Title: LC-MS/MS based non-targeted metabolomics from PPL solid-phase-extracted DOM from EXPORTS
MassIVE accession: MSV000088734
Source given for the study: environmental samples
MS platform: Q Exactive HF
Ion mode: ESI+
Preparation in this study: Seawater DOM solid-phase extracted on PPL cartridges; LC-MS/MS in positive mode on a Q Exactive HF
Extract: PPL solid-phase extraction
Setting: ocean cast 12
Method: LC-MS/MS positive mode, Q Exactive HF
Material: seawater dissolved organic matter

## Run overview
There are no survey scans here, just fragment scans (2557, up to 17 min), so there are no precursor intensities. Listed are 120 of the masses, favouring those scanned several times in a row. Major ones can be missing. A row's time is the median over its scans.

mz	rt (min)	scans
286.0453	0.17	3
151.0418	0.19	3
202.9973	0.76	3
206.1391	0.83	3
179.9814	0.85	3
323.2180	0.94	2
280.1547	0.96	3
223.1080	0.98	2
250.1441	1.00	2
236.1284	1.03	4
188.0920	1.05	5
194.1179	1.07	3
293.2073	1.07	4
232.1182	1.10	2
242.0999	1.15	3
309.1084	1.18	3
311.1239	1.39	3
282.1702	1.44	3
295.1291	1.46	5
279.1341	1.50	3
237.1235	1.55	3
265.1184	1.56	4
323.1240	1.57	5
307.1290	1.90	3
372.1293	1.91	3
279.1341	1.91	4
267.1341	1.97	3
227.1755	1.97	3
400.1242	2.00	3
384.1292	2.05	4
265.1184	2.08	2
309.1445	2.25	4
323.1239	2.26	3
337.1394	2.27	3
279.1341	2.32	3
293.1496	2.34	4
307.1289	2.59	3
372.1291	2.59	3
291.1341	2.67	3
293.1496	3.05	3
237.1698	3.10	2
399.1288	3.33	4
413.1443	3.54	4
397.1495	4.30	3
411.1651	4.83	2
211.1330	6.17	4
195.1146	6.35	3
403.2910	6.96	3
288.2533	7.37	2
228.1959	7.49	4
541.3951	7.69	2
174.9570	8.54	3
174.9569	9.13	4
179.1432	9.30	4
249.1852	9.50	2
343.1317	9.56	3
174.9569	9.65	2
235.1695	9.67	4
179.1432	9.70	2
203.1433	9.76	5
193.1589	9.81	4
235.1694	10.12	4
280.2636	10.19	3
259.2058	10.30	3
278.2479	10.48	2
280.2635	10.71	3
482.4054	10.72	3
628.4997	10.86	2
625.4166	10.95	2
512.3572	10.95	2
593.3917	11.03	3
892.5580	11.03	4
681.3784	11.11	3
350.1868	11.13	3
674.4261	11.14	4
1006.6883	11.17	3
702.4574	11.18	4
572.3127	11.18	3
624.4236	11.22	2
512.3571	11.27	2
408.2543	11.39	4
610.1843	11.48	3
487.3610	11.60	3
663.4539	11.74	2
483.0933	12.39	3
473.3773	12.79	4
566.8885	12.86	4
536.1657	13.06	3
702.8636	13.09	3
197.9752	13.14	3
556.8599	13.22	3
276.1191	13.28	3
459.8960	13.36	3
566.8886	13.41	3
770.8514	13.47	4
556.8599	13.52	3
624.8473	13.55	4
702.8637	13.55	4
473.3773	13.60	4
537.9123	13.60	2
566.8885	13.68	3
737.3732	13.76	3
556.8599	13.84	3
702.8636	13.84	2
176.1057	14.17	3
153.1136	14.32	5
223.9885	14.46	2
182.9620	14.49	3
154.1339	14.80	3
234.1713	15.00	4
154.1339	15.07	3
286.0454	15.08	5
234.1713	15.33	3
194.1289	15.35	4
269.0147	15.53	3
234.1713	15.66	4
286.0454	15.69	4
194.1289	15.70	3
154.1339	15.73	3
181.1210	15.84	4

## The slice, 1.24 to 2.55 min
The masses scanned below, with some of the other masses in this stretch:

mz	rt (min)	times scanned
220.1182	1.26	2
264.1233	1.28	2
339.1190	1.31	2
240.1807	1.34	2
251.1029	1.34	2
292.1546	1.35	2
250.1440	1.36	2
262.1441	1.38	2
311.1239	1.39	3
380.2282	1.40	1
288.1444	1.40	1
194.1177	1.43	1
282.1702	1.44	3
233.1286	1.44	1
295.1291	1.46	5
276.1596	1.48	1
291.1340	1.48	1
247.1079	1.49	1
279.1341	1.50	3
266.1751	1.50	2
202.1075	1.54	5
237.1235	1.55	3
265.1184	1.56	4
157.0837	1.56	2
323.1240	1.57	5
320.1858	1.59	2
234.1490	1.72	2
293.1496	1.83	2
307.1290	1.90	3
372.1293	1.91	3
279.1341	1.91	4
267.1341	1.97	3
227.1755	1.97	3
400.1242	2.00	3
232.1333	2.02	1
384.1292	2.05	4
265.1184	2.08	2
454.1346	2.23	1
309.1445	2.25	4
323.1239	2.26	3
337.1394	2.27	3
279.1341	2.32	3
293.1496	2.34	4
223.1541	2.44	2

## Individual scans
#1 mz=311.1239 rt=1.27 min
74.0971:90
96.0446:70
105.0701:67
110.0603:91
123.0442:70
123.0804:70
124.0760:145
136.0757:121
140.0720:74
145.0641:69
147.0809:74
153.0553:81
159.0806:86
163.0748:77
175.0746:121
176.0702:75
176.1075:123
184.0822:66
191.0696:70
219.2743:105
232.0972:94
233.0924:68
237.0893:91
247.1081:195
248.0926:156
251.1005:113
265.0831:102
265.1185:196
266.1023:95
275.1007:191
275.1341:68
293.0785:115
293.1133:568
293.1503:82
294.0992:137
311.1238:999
Likely formula C14H18N2O6 ([M+H]+, ion C14H19N2O6+). (p = 0.84).
Structure candidates for C14H18N2O6 [M+H]+, most likely first:
  17% NC(=O)CCC(NC(Cc1ccc(O)cc1)C(=O)O)C(=O)O
  7% O=C(O)CCCCN=CC=C1C=C(C(=O)O)NC(C(=O)O)C1
  3% Valine-betaxanthin, CC(C)C(N=CC=C1C=C(C(=O)O)NC(C(=O)O)C1)C(=O)O
  73% not listed
Peak formulas, by exact mass:
  74.0971: C4H12N+
  96.0446: C5H6NO+
  105.0701: C8H9+
  110.0603: C6H8NO+
  123.0442: C7H7O2+
  123.0804: C8H11O+
  124.0760: C7H10NO+
  136.0757: C8H10NO+
  140.0720: C7H10NO2+
  147.0809: C10H11O+
  153.0553: C8H9O3+
  159.0806: C11H11O+
  176.1075: C11H14NO+
  184.0822: C5H14NO6+
  232.0972: C13H14NO3+ loss of CH5NO3
  233.0924: C12H13N2O3+ loss of C2H6O3
  247.1081: C13H15N2O3+ loss of CH2O2 + H2O
  248.0926: C13H14NO4+ loss of CH5NO2
  265.0831: C12H13N2O5+ loss of C2H6O
  265.1185: C13H17N2O4+ loss of CH2O2
  266.1023: C13H16NO5+ loss of CH3NO
  293.1133: C14H17N2O5+ loss of H2O
  294.0992: C14H16NO6+ loss of NH3
  311.1238: precursor

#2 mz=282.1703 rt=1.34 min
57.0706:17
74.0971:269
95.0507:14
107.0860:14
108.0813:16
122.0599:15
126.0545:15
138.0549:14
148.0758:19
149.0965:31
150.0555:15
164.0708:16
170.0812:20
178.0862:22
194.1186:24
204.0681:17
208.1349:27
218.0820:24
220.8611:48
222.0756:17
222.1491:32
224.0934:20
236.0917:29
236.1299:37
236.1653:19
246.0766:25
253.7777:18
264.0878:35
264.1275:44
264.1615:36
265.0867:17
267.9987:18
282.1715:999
The ion is C15H24NO4+. (p = 0.99).
Peak formulas, by exact mass:
  57.0706: C4H9+
  74.0971: C4H12N+
  107.0860: C8H11+
  108.0813: C7H10N+
  122.0599: C7H8NO+
  126.0545: C6H8NO2+
  138.0549: C7H8NO2+
  148.0758: C9H10NO+
  149.0965: C10H13O+
  150.0555: C8H8NO2+
  164.0708: C9H10NO2+
  170.0812: C8H12NO3+
  178.0862: C10H12NO2+
  194.1186: C11H16NO2+ loss of C4H8O2
  222.1491: C13H20NO2+ loss of C2H4O2
  224.0934: C11H14NO4+ loss of C4H10
  236.1299: C13H18NO3+ loss of C2H6O
  236.1653: C14H22NO2+ loss of CH2O2
  282.1715: precursor

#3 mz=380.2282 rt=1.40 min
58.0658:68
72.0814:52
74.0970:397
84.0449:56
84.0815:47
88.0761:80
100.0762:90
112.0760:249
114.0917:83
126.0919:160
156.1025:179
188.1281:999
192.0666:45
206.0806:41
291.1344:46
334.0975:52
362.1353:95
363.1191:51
Fragments with one fitting formula: 156.1025 C8H14NO2+, 126.0919 C7H12NO+, 114.0917 C6H12NO+, 112.0760 C6H10NO+, 100.0762 C5H10NO+, 88.0761 C4H10NO+, 84.0449 C4H6NO+, 74.0970 C4H12N+, 72.0814 C4H10N+, 58.0658 C3H8N+.

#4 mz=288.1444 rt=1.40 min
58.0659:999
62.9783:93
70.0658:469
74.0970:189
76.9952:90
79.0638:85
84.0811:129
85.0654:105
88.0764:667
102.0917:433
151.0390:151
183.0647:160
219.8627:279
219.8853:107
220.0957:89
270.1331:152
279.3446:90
The ion is C13H22NO6+. (p = 0.93).
Peak formulas, by exact mass:
  58.0659: C3H8N+
  70.0658: C4H8N+
  74.0970: C4H12N+
  84.0811: C5H10N+
  85.0654: C5H9O+
  88.0764: C4H10NO+
  102.0917: C5H12NO+
  151.0390: C8H7O3+

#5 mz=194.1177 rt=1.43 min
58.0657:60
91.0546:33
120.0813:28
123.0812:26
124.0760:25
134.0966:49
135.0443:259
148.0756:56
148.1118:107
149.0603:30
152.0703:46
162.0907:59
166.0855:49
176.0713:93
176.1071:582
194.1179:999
The ion is C11H16NO2+. (p = 1.00).
Peak formulas, by exact mass:
  58.0657: C3H8N+
  91.0546: C7H7+
  120.0813: C8H10N+ loss of C3H6O2
  123.0812: C8H11O+ loss of C3H5NO
  124.0760: C7H10NO+ loss of C4H6O
  134.0966: C9H12N+ loss of C2H4O2
  135.0443: C8H7O2+ loss of C3H9N
  148.0756: C9H10NO+ loss of C2H6O
  148.1118: C10H14N+ loss of CH2O2
  149.0603: C9H9O2+ loss of C2H7N
  152.0703: C8H10NO2+ loss of C3H6
  176.1071: C11H14NO+ loss of H2O
  194.1179: precursor

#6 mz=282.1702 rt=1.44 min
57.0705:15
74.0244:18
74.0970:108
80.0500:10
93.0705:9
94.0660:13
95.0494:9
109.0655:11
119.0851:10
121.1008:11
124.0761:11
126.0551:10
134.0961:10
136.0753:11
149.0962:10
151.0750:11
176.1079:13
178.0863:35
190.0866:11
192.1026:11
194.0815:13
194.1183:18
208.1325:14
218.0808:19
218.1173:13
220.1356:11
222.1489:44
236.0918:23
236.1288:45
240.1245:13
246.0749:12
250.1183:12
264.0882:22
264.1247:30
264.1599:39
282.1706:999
Likely formula C15H23NO4 ([M+H]+, ion C15H24NO4+). (p = 0.78).
Peak formulas, by exact mass:
  57.0705: C4H9+
  74.0244: C2H4NO2+
  74.0970: C4H12N+
  80.0500: C5H6N+
  93.0705: C7H9+
  94.0660: C6H8N+
  95.0494: C6H7O+
  109.0655: C7H9O+
  119.0851: C9H11+
  121.1008: C9H13+
  124.0761: C7H10NO+
  126.0551: C6H8NO2+
  134.0961: C9H12N+
  136.0753: C8H10NO+
  149.0962: C10H13O+
  151.0750: C9H11O2+
  176.1079: C11H14NO+
  178.0863: C10H12NO2+
  192.1026: C11H14NO2+ loss of C4H10O2
  194.0815: C10H12NO3+ loss of C5H12O
  194.1183: C11H16NO2+ loss of C4H8O2
  222.1489: C13H20NO2+ loss of C2H4O2
  236.1288: C13H18NO3+ loss of C2H6O
  240.1245: C12H18NO4+ loss of C3H6
  264.1599: C15H22NO3+ loss of H2O
  282.1706: precursor

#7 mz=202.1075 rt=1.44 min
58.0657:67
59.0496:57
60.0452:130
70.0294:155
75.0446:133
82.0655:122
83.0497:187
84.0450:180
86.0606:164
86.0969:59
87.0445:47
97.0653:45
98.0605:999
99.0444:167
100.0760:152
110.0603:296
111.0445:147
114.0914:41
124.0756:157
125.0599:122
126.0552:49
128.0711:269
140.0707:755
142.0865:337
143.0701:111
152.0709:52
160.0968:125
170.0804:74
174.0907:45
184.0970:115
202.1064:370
The ion is C9H16NO4+. (p = 1.00).
Peak formulas, by exact mass:
  58.0657: C3H8N+
  59.0496: C3H7O+
  60.0452: C2H6NO+
  70.0294: C3H4NO+
  75.0446: C3H7O2+
  82.0655: C5H8N+
  83.0497: C5H7O+
  84.0450: C4H6NO+
  86.0606: C4H8NO+
  86.0969: C5H12N+
  87.0445: C4H7O2+
  97.0653: C6H9O+
  98.0605: C5H8NO+
  99.0444: C5H7O2+
  100.0760: C5H10NO+
  110.0603: C6H8NO+ loss of C3H8O3
  111.0445: C6H7O2+ loss of C3H9NO2
  114.0914: C6H12NO+ loss of C3H4O3
  124.0756: C7H10NO+ loss of C2H6O3
  125.0599: C7H9O2+ loss of C2H7NO2
  126.0552: C6H8NO2+ loss of C3H8O2
  128.0711: C6H10NO2+ loss of C3H6O2
  140.0707: C7H10NO2+ loss of C2H6O2
  142.0865: C7H12NO2+ loss of C2H4O2
  143.0701: C7H11O3+ loss of C2H5NO
  152.0709: C8H10NO2+
  160.0968: C7H14NO3+ loss of C2H2O
  184.0970: C9H14NO3+ loss of H2O
  202.1064: precursor

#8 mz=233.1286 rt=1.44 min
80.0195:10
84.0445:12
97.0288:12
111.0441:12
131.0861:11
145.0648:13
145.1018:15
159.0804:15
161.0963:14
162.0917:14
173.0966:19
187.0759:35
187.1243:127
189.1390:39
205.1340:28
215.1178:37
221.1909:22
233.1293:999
Likely formula C13H16N2O2 ([M+H]+, ion C13H17N2O2+). (p = 0.72).
Peak formulas, by exact mass:
  84.0445: C4H6NO+
  97.0288: C5H5O2+
  111.0441: C6H7O2+
  131.0861: C10H11+
  145.0648: C10H9O+ loss of C3H8N2O
  145.1018: C11H13+ loss of C2H4N2O2
  159.0804: C11H11O+ loss of C2H6N2O
  161.0963: C11H13O+ loss of C2H4N2O
  162.0917: C10H12NO+ loss of C3H5NO
  173.0966: C12H13O+ loss of CH4N2O
  187.0759: C12H11O2+ loss of CH6N2
  187.1243: C12H15N2+ loss of CH2O2
  189.1390: C12H17N2+ loss of CO2
  205.1340: C12H17N2O+ loss of CO
  215.1178: C13H15N2O+ loss of H2O
  233.1293: precursor

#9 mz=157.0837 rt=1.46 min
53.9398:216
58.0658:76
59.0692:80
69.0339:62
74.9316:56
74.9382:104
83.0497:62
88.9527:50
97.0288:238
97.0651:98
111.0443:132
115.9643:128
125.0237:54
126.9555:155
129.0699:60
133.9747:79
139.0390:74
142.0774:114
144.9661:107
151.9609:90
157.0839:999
Fragments with one fitting formula: 111.0443 C6H7O2+, 97.0288 C5H5O2+, 83.0497 C5H7O+.

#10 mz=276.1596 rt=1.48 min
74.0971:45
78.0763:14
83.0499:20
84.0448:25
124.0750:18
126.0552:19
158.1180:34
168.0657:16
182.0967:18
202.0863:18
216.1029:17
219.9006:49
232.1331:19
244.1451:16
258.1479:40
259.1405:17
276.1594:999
Best ion formula, uncertain: C16H22NO3+. (p = 0.81).
Peak formulas, by exact mass:
  74.0971: C4H12N+
  83.0499: C5H7O+
  84.0448: C4H6NO+
  126.0552: C6H8NO2+
  158.1180: C8H16NO2+
  168.0657: C8H10NO3+
  182.0967: C13H12N+
  202.0863: C12H12NO2+ loss of C4H10O
  216.1029: C13H14NO2+ loss of C3H8O
  232.1331: C14H18NO2+ loss of C2H4O
  276.1594: precursor

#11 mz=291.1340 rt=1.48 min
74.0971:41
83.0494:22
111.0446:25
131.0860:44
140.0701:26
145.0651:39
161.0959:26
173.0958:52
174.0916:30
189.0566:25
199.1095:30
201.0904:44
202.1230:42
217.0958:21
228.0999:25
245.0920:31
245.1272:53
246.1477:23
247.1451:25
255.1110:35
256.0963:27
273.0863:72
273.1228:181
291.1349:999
Best ion formula, uncertain: C15H19N2O4+.

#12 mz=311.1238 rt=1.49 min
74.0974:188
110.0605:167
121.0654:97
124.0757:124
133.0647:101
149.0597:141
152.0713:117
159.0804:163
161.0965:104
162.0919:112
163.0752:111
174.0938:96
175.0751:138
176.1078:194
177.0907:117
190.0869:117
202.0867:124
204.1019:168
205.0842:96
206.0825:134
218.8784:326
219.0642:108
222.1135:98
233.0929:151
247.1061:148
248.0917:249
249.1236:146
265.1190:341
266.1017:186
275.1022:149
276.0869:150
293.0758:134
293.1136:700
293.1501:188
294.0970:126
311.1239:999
Likely formula C14H18N2O6 ([M+H]+, ion C14H19N2O6+). (p = 0.72).
Peak formulas, by exact mass:
  74.0974: C4H12N+
  110.0605: C6H8NO+
  121.0654: C8H9O+
  124.0757: C7H10NO+
  133.0647: C9H9O+
  149.0597: C9H9O2+
  152.0713: C8H10NO2+
  159.0804: C11H11O+
  161.0965: C11H13O+
  162.0919: C10H12NO+
  163.0752: C10H11O2+
  175.0751: C11H11O2+
  176.1078: C11H14NO+
  177.0907: C11H13O2+
  190.0869: C11H12NO2+
  202.0867: C12H12NO2+
  204.1019: C12H14NO2+
  206.0825: C11H12NO3+
  222.1135: C12H16NO3+ loss of C2H3NO3
  233.0929: C12H13N2O3+ loss of C2H6O3
  248.0917: C13H14NO4+ loss of CH5NO2
  249.1236: C13H17N2O3+ loss of CH2O3
  265.1190: C13H17N2O4+ loss of CH2O2
  276.0869: C14H14NO5+ loss of H2O + NH3
  293.1136: C14H17N2O5+ loss of H2O
  311.1239: precursor

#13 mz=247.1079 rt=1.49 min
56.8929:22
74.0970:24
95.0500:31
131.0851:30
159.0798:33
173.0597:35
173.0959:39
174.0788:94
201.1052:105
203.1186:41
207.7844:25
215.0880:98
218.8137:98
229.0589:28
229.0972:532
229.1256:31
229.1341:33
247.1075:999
Likely formula C13H14N2O3 ([M+H]+, ion C13H15N2O3+). This scan alone may not settle the call. (p = 0.87).
Peak formulas, by exact mass:
  95.0500: C6H7O+
  131.0851: C10H11+
  173.0597: C11H9O2+ loss of C2H6N2O
  173.0959: C12H13O+ loss of CH2N2O2
  174.0788: C10H10N2O+•
  203.1186: C12H15N2O+ loss of CO2
  229.0972: C13H13N2O2+ loss of H2O
  247.1075: precursor

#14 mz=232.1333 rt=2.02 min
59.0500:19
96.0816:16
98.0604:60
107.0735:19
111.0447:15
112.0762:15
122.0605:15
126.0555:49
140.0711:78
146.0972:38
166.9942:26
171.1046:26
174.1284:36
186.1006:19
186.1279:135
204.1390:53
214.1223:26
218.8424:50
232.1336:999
The ion is C14H18NO2+. (p = 1.00).
Peak formulas, by exact mass:
  59.0500: C3H7O+
  96.0816: C6H10N+
  98.0604: C5H8NO+
  107.0735: C7H9N+•
  111.0447: C6H7O2+
  112.0762: C6H10NO+
  122.0605: C7H8NO+
  126.0555: C6H8NO2+
  140.0711: C7H10NO2+ loss of C7H8
  146.0972: C10H12N+ loss of C4H6O2
  171.1046: C12H13N+•
  174.1284: C12H16N+ loss of C2H2O2
  186.1279: C13H16N+ loss of CH2O2
  204.1390: C13H18NO+ loss of CO
  232.1336: precursor

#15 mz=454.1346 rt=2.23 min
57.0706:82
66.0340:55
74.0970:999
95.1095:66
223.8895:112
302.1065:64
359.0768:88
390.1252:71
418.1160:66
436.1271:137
Fragments with one fitting formula: 74.0970 C4H12N+, 66.0340 C4H4N+.

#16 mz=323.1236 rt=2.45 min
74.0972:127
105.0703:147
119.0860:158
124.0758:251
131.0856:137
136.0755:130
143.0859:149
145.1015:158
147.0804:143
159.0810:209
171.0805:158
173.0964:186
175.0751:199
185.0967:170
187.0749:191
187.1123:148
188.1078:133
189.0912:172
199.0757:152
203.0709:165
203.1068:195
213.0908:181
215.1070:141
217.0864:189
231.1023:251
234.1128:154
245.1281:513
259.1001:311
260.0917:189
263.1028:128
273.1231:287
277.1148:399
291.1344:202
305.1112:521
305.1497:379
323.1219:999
Precursor loses C2H4O2 to 263.1028. Fragments with one fitting formula: 143.0859 C11H11+, 131.0856 C10H11+, 124.0758 C7H10NO+, 119.0860 C9H11+, 105.0703 C8H9+.

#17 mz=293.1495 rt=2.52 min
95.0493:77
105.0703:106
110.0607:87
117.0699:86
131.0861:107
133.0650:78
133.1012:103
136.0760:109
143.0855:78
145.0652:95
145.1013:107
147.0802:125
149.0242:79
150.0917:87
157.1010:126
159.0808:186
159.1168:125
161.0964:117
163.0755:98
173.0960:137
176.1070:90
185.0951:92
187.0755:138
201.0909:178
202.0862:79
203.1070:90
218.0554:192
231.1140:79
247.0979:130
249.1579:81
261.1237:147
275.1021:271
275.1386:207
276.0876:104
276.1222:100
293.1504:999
Best ion formula, uncertain: C15H21N2O4+. This scan alone may not settle the call. (p = 0.87).
Peak formulas, by exact mass:
  95.0493: C6H7O+
  105.0703: C8H9+
  110.0607: C6H8NO+
  117.0699: C9H9+
  131.0861: C10H11+
  133.0650: C9H9O+
  133.1012: C10H13+
  136.0760: C8H10NO+
  143.0855: C11H11+
  145.0652: C10H9O+
  145.1013: C11H13+
  147.0802: C10H11O+
  149.0242: C8H5O3+
  150.0917: C9H12NO+
  157.1010: C12H13+
  159.0808: C11H11O+
  159.1168: C12H15+
  161.0964: C11H13O+
  163.0755: C10H11O2+
  173.0960: C12H13O+
  176.1070: C11H14NO+
  187.0755: C12H11O2+
  201.0909: C13H13O2+ loss of C2H8N2O2
  202.0862: C12H12NO2+ loss of C3H9NO2
  203.1070: C13H15O2+ loss of C2H6N2O2
  231.1140: C13H15N2O2+ loss of C2H6O2
  247.0979: C14H15O4+ loss of CH6N2
  261.1237: C14H17N2O3+ loss of CH4O
  293.1504: precursor

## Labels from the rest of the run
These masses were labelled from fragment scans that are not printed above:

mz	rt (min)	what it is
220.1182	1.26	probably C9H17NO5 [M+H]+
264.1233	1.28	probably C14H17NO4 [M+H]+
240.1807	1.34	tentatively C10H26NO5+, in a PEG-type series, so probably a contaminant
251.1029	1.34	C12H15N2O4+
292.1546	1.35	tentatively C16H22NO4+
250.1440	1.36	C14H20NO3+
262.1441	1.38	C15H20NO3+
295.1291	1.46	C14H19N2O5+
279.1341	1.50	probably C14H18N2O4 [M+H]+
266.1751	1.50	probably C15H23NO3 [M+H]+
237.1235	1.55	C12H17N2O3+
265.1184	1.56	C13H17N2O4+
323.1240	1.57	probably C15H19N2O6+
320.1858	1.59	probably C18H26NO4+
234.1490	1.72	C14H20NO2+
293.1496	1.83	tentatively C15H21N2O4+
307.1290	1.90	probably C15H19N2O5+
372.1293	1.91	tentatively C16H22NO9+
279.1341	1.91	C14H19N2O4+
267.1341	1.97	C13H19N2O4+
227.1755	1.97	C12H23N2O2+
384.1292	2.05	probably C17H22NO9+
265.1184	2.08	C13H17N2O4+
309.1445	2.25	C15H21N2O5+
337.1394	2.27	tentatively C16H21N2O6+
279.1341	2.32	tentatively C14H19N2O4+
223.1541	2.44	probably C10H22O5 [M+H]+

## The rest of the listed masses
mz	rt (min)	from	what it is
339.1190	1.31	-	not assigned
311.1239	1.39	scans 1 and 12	probably C14H18N2O6 [M+H]+
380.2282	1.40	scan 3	not assigned
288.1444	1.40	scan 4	C13H22NO6+
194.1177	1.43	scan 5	C11H16NO2+
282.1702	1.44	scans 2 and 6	probably C15H23NO4 [M+H]+
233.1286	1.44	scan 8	probably C13H16N2O2 [M+H]+
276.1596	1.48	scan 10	tentatively C16H22NO3+
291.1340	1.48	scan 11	tentatively C15H19N2O4+
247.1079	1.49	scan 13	probably C13H14N2O3 [M+H]+
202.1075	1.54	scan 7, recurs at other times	C9H16NO4+ (perhaps background, or a peak's tail)
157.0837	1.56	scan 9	not assigned
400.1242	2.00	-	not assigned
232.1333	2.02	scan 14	C14H18NO2+
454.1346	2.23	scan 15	not assigned
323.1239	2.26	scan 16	not assigned
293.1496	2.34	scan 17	tentatively C15H21N2O4+